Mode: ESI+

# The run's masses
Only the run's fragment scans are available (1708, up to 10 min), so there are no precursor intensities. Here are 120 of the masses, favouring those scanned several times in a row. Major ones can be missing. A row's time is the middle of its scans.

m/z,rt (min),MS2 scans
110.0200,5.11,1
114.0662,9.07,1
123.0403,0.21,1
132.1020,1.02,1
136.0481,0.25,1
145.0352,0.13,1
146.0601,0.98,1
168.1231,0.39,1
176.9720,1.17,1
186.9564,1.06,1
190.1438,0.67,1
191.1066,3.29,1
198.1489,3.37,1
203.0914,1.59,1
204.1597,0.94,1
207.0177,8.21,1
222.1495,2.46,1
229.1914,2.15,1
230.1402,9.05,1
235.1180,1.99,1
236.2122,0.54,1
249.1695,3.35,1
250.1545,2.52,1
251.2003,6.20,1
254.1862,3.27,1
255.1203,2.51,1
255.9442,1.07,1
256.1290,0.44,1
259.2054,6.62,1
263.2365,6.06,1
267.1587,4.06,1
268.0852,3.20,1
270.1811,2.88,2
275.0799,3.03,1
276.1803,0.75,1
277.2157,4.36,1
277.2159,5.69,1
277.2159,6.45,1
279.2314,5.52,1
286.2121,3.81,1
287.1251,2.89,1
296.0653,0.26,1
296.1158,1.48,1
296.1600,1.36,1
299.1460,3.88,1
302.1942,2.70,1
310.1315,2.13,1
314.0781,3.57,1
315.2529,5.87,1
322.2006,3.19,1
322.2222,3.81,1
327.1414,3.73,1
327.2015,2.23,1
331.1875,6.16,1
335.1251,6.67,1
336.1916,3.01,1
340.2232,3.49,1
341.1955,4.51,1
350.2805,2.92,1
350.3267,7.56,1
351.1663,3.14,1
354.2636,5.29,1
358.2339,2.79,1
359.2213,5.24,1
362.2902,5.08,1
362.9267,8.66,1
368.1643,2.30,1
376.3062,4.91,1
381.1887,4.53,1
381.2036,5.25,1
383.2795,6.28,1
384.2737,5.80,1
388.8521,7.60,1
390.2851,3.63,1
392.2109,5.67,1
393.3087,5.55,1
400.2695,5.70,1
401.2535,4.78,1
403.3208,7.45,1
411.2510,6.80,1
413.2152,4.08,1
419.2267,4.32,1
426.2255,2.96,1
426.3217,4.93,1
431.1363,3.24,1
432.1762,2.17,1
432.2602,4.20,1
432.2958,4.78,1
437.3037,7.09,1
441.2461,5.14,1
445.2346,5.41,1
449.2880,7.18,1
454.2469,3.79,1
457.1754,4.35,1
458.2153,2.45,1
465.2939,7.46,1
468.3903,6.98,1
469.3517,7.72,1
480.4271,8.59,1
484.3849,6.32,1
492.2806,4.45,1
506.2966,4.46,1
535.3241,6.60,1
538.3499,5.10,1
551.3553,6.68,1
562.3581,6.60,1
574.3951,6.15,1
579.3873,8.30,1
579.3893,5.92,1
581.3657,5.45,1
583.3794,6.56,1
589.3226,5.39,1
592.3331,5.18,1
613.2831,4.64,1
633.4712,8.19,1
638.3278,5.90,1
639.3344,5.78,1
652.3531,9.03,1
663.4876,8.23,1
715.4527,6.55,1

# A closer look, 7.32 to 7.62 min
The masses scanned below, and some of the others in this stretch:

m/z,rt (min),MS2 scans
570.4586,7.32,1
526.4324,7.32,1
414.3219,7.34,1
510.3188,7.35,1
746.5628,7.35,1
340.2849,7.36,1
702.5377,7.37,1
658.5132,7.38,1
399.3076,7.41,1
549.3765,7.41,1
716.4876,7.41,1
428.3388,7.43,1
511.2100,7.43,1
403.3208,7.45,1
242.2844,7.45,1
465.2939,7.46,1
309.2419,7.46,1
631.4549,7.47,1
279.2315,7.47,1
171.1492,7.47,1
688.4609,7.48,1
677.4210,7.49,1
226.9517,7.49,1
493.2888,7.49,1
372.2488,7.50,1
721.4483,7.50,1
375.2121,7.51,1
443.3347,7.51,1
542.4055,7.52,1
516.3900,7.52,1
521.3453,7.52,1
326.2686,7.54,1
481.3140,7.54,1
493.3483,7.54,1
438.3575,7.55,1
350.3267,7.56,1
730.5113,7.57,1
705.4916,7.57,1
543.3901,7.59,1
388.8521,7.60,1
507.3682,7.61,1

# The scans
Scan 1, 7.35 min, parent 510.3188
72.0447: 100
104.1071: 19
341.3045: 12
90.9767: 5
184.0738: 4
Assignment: Ion formula probably C24H49NO8P+. Another ion of the same compound would help confirm this. Estimated probability 0.51.
Fragment ions: m/z 72.0447 C3H6NO+ | m/z 104.1071 C5H14NO+ | m/z 341.3045 C21H41O3+ (C3H8NO5P lost)

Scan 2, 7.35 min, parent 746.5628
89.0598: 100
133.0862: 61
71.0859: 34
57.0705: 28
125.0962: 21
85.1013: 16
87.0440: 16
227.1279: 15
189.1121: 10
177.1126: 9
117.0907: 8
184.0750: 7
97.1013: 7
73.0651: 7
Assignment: Ion C37H80NO13+, likely [M+NH4]+ of C37H76O13; structure open. Estimated probability 0.95.
Fragment ions: m/z 57.0705 C4H9+ | m/z 71.0859 C5H11+ | m/z 73.0651 C4H9O+ | m/z 85.1013 C6H13+ | m/z 87.0440 C4H7O2+ | m/z 89.0598 C4H9O2+ | m/z 97.1013 C7H13+ | m/z 117.0907 C6H13O2+ | m/z 125.0962 C8H13O+ | m/z 133.0862 C6H13O3+ | m/z 177.1126 C8H17O4+ | m/z 184.0750 C12H10NO+ | m/z 189.1121 C9H17O4+ | m/z 227.1279 C12H19O4+

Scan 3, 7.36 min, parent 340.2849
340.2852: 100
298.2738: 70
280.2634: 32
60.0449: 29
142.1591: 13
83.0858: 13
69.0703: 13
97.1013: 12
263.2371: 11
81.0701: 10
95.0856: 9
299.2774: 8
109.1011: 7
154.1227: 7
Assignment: Ion C20H38NO3+, likely [M+H]+ of C20H37NO3; structure open. Estimated probability 0.80. Likely class: Fatty Acyls.
Fragment ions: m/z 60.0449 C2H6NO+ | m/z 69.0703 C5H9+ | m/z 81.0701 C6H9+ | m/z 83.0858 C6H11+ | m/z 95.0856 C7H11+ | m/z 97.1013 C7H13+ | m/z 109.1011 C8H13+ | m/z 142.1591 C9H20N+ (C11H18O3 lost) | m/z 154.1227 C9H16NO+ (C11H22O2 lost) | m/z 263.2371 C18H31O+ (C2H7NO2 lost) | m/z 280.2634 C18H34NO+ (C2H4O2 lost) | m/z 298.2738 C18H36NO2+ (C2H2O lost) | m/z 340.2852 C20H38NO3+ (precursor)

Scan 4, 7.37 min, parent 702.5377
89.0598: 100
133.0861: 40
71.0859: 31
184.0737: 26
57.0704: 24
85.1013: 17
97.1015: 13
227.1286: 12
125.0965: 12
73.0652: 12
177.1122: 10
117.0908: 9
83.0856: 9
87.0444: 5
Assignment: Ion C35H76NO12+, likely [M+NH4]+ of C35H72O12; structure open. Estimated probability 0.92.
Fragment ions: m/z 57.0704 C4H9+ | m/z 71.0859 C5H11+ | m/z 73.0652 C4H9O+ | m/z 83.0856 C6H11+ | m/z 85.1013 C6H13+ | m/z 87.0444 C4H7O2+ | m/z 89.0598 C4H9O2+ | m/z 97.1015 C7H13+ | m/z 117.0908 C6H13O2+ | m/z 125.0965 C8H13O+ | m/z 133.0861 C6H13O3+ | m/z 177.1122 C8H17O4+ | m/z 227.1286 C12H19O4+

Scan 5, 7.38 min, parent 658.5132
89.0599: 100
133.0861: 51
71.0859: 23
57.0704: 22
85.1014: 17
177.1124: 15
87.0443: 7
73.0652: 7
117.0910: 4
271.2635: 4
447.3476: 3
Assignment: [M+NH4]+ of C33H68O11; a weak lead is C13-Alcohol-10-ethoxylate, CCCCCCCCCCCCCOCCOCCOCCOCCOCCOCCOCCOCCOCCOCCO or something close to it. Estimated probability 0.52.
Candidates for C33H68O11 [M+NH4]+, with the chance of each: C13-Alcohol-10-ethoxylate, CCCCCCCCCCCCCOCCOCCOCCOCCOCCOCCOCCOCCOCCOCCO: 28% | CC(C)CCCCCCCCCCOCCOCCOCCOCCOCCOCCOCCOCCOCCOCCO: 4% | something else: 68%
Fragment ions: m/z 57.0704 C4H9+ | m/z 71.0859 C5H11+ | m/z 73.0652 C4H9O+ | m/z 85.1014 C6H13+ | m/z 87.0443 C4H7O2+ | m/z 89.0599 C4H9O2+ | m/z 133.0861 C6H13O3+ | m/z 177.1124 C8H17O4+

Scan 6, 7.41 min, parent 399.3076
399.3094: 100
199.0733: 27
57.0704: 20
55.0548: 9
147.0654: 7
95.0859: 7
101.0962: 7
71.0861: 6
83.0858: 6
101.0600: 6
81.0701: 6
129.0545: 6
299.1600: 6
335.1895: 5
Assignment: Ion C21H44NaO5+, likely [M+Na]+ of C21H44O5; structure open. Estimated probability 0.90. Likely class: Organooxygen compounds. Another ion of the same compound would help confirm this.
Fragment ions: m/z 55.0548 C4H7+ | m/z 57.0704 C4H9+ | m/z 71.0861 C5H11+ | m/z 81.0701 C6H9+ | m/z 83.0858 C6H11+ | m/z 95.0859 C7H11+ | m/z 101.0600 C5H9O2+ | m/z 101.0962 C6H13O+ | m/z 129.0545 C6H9O3+ | m/z 147.0654 C6H11O4+ | m/z 399.3094 C21H44NaO5+ (precursor)

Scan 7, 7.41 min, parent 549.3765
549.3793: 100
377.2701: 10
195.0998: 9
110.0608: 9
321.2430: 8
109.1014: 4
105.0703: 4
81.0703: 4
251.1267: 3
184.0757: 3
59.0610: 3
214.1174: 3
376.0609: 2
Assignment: Low-mass fragments fit 110.0608 C6H8NO+, 109.1014 C8H13+, 105.0703 C8H9+, 81.0703 C6H9+, 59.0610 C2H7N2+.

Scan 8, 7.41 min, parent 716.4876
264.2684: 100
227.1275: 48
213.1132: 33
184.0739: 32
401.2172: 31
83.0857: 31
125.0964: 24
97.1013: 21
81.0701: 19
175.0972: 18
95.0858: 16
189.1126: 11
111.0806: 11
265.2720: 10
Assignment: Formula candidates: C38H71NO9P+ 0.36; C45H66NO6+ 0.24; C37H70N3O8S+ 0.09. Low-mass fragments fit 125.0964 C8H13O+, 111.0806 C7H11O+, 97.1013 C7H13+, 95.0858 C7H11+, 83.0857 C6H11+, 81.0701 C6H9+.

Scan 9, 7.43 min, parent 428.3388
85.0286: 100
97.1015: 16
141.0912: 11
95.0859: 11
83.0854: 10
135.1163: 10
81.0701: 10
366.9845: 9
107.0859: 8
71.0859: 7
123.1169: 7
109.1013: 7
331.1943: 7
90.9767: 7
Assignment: Ion formula C24H46NO5+; adduct and structure open. Estimated probability 1.00. Likely class: Fatty Acyls.
Fragment ions: m/z 71.0859 C5H11+ | m/z 81.0701 C6H9+ | m/z 83.0854 C6H11+ | m/z 85.0286 C4H5O2+ | m/z 95.0859 C7H11+ | m/z 97.1015 C7H13+ | m/z 107.0859 C8H11+ | m/z 109.1013 C8H13+ | m/z 123.1169 C9H15+ | m/z 135.1163 C10H15+ | m/z 141.0912 C8H13O2+

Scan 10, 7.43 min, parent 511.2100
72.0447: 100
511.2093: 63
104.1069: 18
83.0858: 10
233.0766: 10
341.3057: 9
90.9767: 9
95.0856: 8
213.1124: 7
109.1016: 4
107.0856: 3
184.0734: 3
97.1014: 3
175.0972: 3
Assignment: Ion formula probably C30H32NaO6+. This scan alone may not settle the call. Some main peaks are unassigned, so the spectrum may be mixed.

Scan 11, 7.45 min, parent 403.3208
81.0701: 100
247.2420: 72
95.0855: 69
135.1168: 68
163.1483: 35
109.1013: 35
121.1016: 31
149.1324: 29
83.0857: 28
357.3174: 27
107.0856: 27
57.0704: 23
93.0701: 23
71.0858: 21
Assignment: Ion formula C26H43O3+; adduct and structure open. Estimated probability 1.00.
Fragment ions: m/z 57.0704 C4H9+ | m/z 71.0858 C5H11+ | m/z 81.0701 C6H9+ | m/z 83.0857 C6H11+ | m/z 93.0701 C7H9+ | m/z 95.0855 C7H11+ | m/z 107.0856 C8H11+ | m/z 109.1013 C8H13+ | m/z 121.1016 C9H13+ | m/z 135.1168 C10H15+ | m/z 149.1324 C11H17+ | m/z 163.1483 C12H19+ | m/z 247.2420 C18H31+ (C8H12O3 lost) | m/z 357.3174 C25H41O+ (CH2O2 lost)

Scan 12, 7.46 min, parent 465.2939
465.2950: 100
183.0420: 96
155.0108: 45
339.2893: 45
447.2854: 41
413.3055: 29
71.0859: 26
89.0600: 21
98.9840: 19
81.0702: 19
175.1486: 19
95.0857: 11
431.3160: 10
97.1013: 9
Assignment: Formula candidates: C22H43N4NaO3P+ 0.09. Mass differences fit H2O to 447.2854. Low-mass fragments fit 97.1013 C7H13+, 95.0857 C7H11+, 89.0600 C4H9O2+, 81.0702 C6H9+, 71.0859 C5H11+. Commonly read as 89.0600 (polyethylene glycol unit), though other structures fit.

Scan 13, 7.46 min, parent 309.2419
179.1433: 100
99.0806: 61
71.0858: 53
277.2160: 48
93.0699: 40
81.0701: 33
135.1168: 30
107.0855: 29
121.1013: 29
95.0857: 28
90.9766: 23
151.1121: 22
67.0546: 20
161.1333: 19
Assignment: A weak lead: FA 18:3;O methyl ester, C19H32O3, [M+H]+. Estimated probability 0.65.
Fragment ions: m/z 67.0546 C5H7+ | m/z 71.0858 C5H11+ | m/z 81.0701 C6H9+ | m/z 93.0699 C7H9+ | m/z 95.0857 C7H11+ | m/z 99.0806 C6H11O+ | m/z 107.0855 C8H11+ | m/z 121.1013 C9H13+ (C10H20O3 lost) | m/z 135.1168 C10H15+ (C9H18O3 lost) | m/z 151.1121 C10H15O+ (C9H18O2 lost) | m/z 161.1333 C12H17+ (C7H16O3 lost) | m/z 179.1433 C12H19O+ (C7H14O2 lost) | m/z 277.2160 C18H29O2+ (CH4O lost)

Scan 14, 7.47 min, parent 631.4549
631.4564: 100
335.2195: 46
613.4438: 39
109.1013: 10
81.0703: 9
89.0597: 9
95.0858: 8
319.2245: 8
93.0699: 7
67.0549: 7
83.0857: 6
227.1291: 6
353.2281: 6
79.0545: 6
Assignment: Formula candidates: C36H64NaO7+ 0.82. The first would be C36H64O7 as [M+Na]+. Assuming C36H64NaO7+: peaks explained: 613.4438 C36H62NaO6+, 335.2195 C18H32NaO4+, 319.2245 C18H32NaO3+, 227.1291 C12H19O4+, 109.1013 C8H13+, 95.0858 C7H11+, 93.0699 C7H9+, 83.0857 C6H11+, 81.0703 C6H9+, 79.0545 C6H7+, 67.0549 C5H7+. Mass differences fit H2O to 613.4438.

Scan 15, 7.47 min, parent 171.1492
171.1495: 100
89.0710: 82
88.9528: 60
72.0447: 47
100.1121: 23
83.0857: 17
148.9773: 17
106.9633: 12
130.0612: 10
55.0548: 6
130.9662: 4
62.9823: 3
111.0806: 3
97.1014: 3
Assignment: Ion C9H19N2O+, likely [M+H]+ of C9H18N2O; structure open. Estimated probability 0.88.
Candidates for C9H18N2O [M+H]+, with the chance of each: 3-Cyclohexyl-1,1-dimethylurea, CN(C)C(=O)NC1CCCCC1: 32% | 1-Cyclohexyl-3-ethylurea, CCNC(=O)NC1CCCCC1: 4% | something else: 64%
Fragment ions: m/z 55.0548 C4H7+ (C5H12N2O lost) | m/z 72.0447 C3H6NO+ (C6H13N lost) | m/z 83.0857 C6H11+ (C3H8N2O lost) | m/z 89.0710 C3H9N2O+ (C6H10 lost) | m/z 100.1121 C6H14N+ (C3H5NO lost) | m/z 111.0806 C7H11O+ (C2H8N2 lost) | m/z 171.1495 C9H19N2O+ (precursor)

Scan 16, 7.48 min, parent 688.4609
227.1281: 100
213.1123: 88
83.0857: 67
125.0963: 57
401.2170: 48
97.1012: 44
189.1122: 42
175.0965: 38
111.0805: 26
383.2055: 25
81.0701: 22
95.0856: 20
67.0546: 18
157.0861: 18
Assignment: Formula candidates: C36H66NO11+ 0.28. Low-mass fragments fit 157.0861 C8H13O3+, 125.0963 C8H13O+, 97.1012 C7H13+, 95.0856 C7H11+, 83.0857 C6H11+, 81.0701 C6H9+, 67.0546 C5H7+.

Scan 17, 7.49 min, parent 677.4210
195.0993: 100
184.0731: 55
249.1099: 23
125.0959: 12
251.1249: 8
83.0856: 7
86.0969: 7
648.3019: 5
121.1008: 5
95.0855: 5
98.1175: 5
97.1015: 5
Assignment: Low-mass fragments fit 121.1008 C9H13+, 97.1015 C7H13+, 95.0855 C7H11+, 86.0969 C5H12N+, 83.0856 C6H11+.

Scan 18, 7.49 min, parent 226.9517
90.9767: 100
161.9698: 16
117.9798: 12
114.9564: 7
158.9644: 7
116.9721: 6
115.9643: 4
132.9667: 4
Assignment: Reads as salt cluster ion. Estimated probability 0.80.

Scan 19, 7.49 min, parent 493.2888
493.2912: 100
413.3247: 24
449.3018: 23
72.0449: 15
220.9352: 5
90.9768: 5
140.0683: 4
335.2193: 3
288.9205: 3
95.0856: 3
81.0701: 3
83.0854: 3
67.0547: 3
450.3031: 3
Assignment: Mass differences fit HPO3 to 413.3247. Low-mass fragments fit 95.0856 C7H11+, 83.0854 C6H11+, 81.0701 C6H9+, 72.0449 C3H6NO+, 67.0547 C5H7+.

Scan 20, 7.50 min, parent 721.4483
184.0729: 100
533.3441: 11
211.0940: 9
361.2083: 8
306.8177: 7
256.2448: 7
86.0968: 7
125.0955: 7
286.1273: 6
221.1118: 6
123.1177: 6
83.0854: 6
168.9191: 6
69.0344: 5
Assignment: Low-mass fragments fit 123.1177 C9H15+, 86.0968 C5H12N+, 83.0854 C6H11+.

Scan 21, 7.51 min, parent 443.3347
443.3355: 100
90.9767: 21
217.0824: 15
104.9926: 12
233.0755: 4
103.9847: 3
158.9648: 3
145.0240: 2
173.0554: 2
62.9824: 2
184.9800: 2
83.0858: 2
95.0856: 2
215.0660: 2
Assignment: Ion formula C23H48NaO6+; adduct and structure open. Another ion of the same compound would help confirm this.

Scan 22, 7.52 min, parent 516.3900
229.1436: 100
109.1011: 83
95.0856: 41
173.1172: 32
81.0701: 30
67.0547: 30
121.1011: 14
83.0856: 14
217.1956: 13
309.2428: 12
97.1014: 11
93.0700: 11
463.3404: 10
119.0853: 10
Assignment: Ion formula probably C28H54NO7+.
Fragment ions: m/z 67.0547 C5H7+ | m/z 81.0701 C6H9+ | m/z 83.0856 C6H11+ | m/z 93.0700 C7H9+ | m/z 95.0856 C7H11+ | m/z 97.1014 C7H13+ | m/z 109.1011 C8H13+ | m/z 119.0853 C9H11+ | m/z 121.1011 C9H13+ | m/z 173.1172 C9H17O3+ | m/z 217.1956 C16H25+ | m/z 229.1436 C12H21O4+ | m/z 309.2428 C19H33O3+ | m/z 463.3404 C28H47O5+ (2 H2O + NH3 lost)

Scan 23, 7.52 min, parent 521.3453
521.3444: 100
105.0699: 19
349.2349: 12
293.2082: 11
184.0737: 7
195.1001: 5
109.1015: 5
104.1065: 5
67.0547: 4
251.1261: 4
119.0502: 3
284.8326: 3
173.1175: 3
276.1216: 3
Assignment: Low-mass fragments fit 173.1175 C9H17O3+, 109.1015 C8H13+, 105.0699 C8H9+, 104.1065 C5H14NO+, 67.0547 C5H7+. Commonly read as 104.1065 (choline), though other structures fit.

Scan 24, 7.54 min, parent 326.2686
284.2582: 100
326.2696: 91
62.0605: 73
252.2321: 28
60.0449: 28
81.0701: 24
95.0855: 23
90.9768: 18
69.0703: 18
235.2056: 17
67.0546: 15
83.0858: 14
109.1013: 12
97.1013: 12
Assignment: Comes out with scan 13, and the two masses fit one molecule, C19H32O3, as [M+H]+ there and [M+NH4]+ here. The ion is then C19H36NO3+.
Fragment ions: m/z 60.0449 C2H6NO+ | m/z 62.0605 C2H8NO+ | m/z 67.0546 C5H7+ | m/z 69.0703 C5H9+ | m/z 81.0701 C6H9+ | m/z 83.0858 C6H11+ | m/z 95.0855 C7H11+ | m/z 97.1013 C7H13+ | m/z 109.1013 C8H13+ | m/z 235.2056 C16H27O+ (C3H9NO2 lost) | m/z 252.2321 C16H30NO+ (C3H6O2 lost) | m/z 284.2582 C17H34NO2+ (C2H2O lost) | m/z 326.2696 C19H36NO3+ (precursor)

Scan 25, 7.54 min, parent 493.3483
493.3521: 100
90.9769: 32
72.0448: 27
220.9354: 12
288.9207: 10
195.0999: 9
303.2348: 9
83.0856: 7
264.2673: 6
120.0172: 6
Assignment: Low-mass fragments fit 83.0856 C6H11+, 72.0448 C3H6NO+.

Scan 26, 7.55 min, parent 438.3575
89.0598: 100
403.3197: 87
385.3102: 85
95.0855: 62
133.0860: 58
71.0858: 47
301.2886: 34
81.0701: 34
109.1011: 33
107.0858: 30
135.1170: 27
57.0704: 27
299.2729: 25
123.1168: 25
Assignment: Ion formula probably C26H48NO4+. Estimated probability 0.79.
Candidates for C26H44O4 [M+NH4]+, with the chance of each: CC(CCCC(C)(C)O)C1CCC2C(=CC=C3CC(O)C(O)C(O)C3)CCCC21C: 22% | Obeticholic acid, CCC1C(O)C2C3CCC(C(C)CCC(=O)O)C3(C)CCC2C2(C)CCC(O)CC12: 6% | COC(=O)CCC(C)C1CCC2C3C(CCC12C)C1(C)CCC(O)CC1CC3(C)O: 5% | something else: 67%
Fragment ions: m/z 57.0704 C4H9+ | m/z 71.0858 C5H11+ | m/z 81.0701 C6H9+ | m/z 95.0855 C7H11+ | m/z 107.0858 C8H11+ | m/z 109.1011 C8H13+ | m/z 123.1168 C9H15+ | m/z 135.1170 C10H15+ | m/z 301.2886 C22H37+ (C4H11NO4 lost) | m/z 385.3102 C26H41O2+ (2 H2O + NH3 lost) | m/z 403.3197 C26H43O3+ (H2O + NH3 lost)

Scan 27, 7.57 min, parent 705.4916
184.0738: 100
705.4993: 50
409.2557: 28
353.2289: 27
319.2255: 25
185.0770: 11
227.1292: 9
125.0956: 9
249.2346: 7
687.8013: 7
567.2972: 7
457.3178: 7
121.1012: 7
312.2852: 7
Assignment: Low-mass fragments fit 121.1012 C9H13+.

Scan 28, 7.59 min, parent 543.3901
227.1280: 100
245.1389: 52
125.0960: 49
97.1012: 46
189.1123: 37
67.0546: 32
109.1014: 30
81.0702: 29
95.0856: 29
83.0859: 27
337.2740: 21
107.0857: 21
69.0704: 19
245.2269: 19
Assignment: Ion C30H55O8+, likely [M+H]+ of C30H54O8; structure open. Estimated probability 0.96.
Fragment ions: m/z 67.0546 C5H7+ | m/z 69.0704 C5H9+ | m/z 81.0702 C6H9+ | m/z 83.0859 C6H11+ | m/z 95.0856 C7H11+ | m/z 97.1012 C7H13+ | m/z 107.0857 C8H11+ | m/z 109.1014 C8H13+ | m/z 125.0960 C8H13O+ | m/z 189.1123 C9H17O4+ | m/z 227.1280 C12H19O4+ | m/z 245.1389 C12H21O5+ | m/z 245.2269 C18H29+ | m/z 337.2740 C21H37O3+

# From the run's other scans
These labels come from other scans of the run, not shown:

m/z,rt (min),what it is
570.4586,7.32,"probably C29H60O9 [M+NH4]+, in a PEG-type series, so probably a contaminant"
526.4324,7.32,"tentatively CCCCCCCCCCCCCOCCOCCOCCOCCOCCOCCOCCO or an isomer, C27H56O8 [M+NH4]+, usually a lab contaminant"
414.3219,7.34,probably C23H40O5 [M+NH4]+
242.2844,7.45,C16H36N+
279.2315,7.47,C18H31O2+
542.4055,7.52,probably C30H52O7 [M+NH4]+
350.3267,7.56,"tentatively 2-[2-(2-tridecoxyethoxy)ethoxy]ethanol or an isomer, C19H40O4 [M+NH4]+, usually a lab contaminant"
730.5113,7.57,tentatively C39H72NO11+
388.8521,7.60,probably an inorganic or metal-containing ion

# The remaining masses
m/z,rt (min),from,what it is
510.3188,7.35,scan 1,tentatively C24H49NO8P+
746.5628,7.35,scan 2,probably C37H76O13 [M+NH4]+
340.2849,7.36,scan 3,probably C20H37NO3 [M+H]+
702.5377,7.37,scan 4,probably C35H72O12 [M+NH4]+
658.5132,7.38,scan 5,"tentatively C13-Alcohol-10-ethoxylate or an isomer, C33H68O11 [M+NH4]+, usually a lab contaminant"
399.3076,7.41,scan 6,probably C21H44O5 [M+Na]+
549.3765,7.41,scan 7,no label
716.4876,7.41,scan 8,no label
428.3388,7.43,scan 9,C24H46NO5+
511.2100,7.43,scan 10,tentatively C30H32NaO6+ (the spectrum may be mixed)
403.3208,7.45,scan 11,C26H43O3+
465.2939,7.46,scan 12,no label
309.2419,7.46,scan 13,"tentatively FA 18:3;O methyl ester, C19H32O3 [M+H]+"
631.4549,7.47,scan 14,no label
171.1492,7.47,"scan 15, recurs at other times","probably C9H18N2O [M+H]+ (perhaps background, or a peak's tail)"
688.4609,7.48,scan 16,no label
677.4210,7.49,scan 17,no label
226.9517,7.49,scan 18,probably a salt cluster ion
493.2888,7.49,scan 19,no label
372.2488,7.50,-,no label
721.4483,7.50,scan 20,no label
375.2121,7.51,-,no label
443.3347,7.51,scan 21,probably C23H48NaO6+
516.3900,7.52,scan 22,tentatively C28H54NO7+
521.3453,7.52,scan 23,no label
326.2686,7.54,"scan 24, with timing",probably [M+NH4]+ of the molecule that gives 309.2419 (tentatively FA 18:3;O methyl ester)
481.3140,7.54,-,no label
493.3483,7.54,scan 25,no label
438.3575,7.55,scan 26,tentatively C26H48NO4+
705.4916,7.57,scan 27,no label
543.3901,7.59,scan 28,probably C30H54O8 [M+H]+
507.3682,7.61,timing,probably [M+H-2H2O]+ of the molecule that gives 543.3901 (C30H54O8)

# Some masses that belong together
- At 7.46 min, 2 masses probably come from one molecule, tentatively FA 18:3;O methyl ester (C19H32O3): 309.2419 [M+H]+ and 326.2686 [M+NH4]+.
- At 7.59 min, 2 masses probably come from one molecule, C30H54O8: 543.3901 [M+H]+ and 507.3682 [M+H-2H2O]+.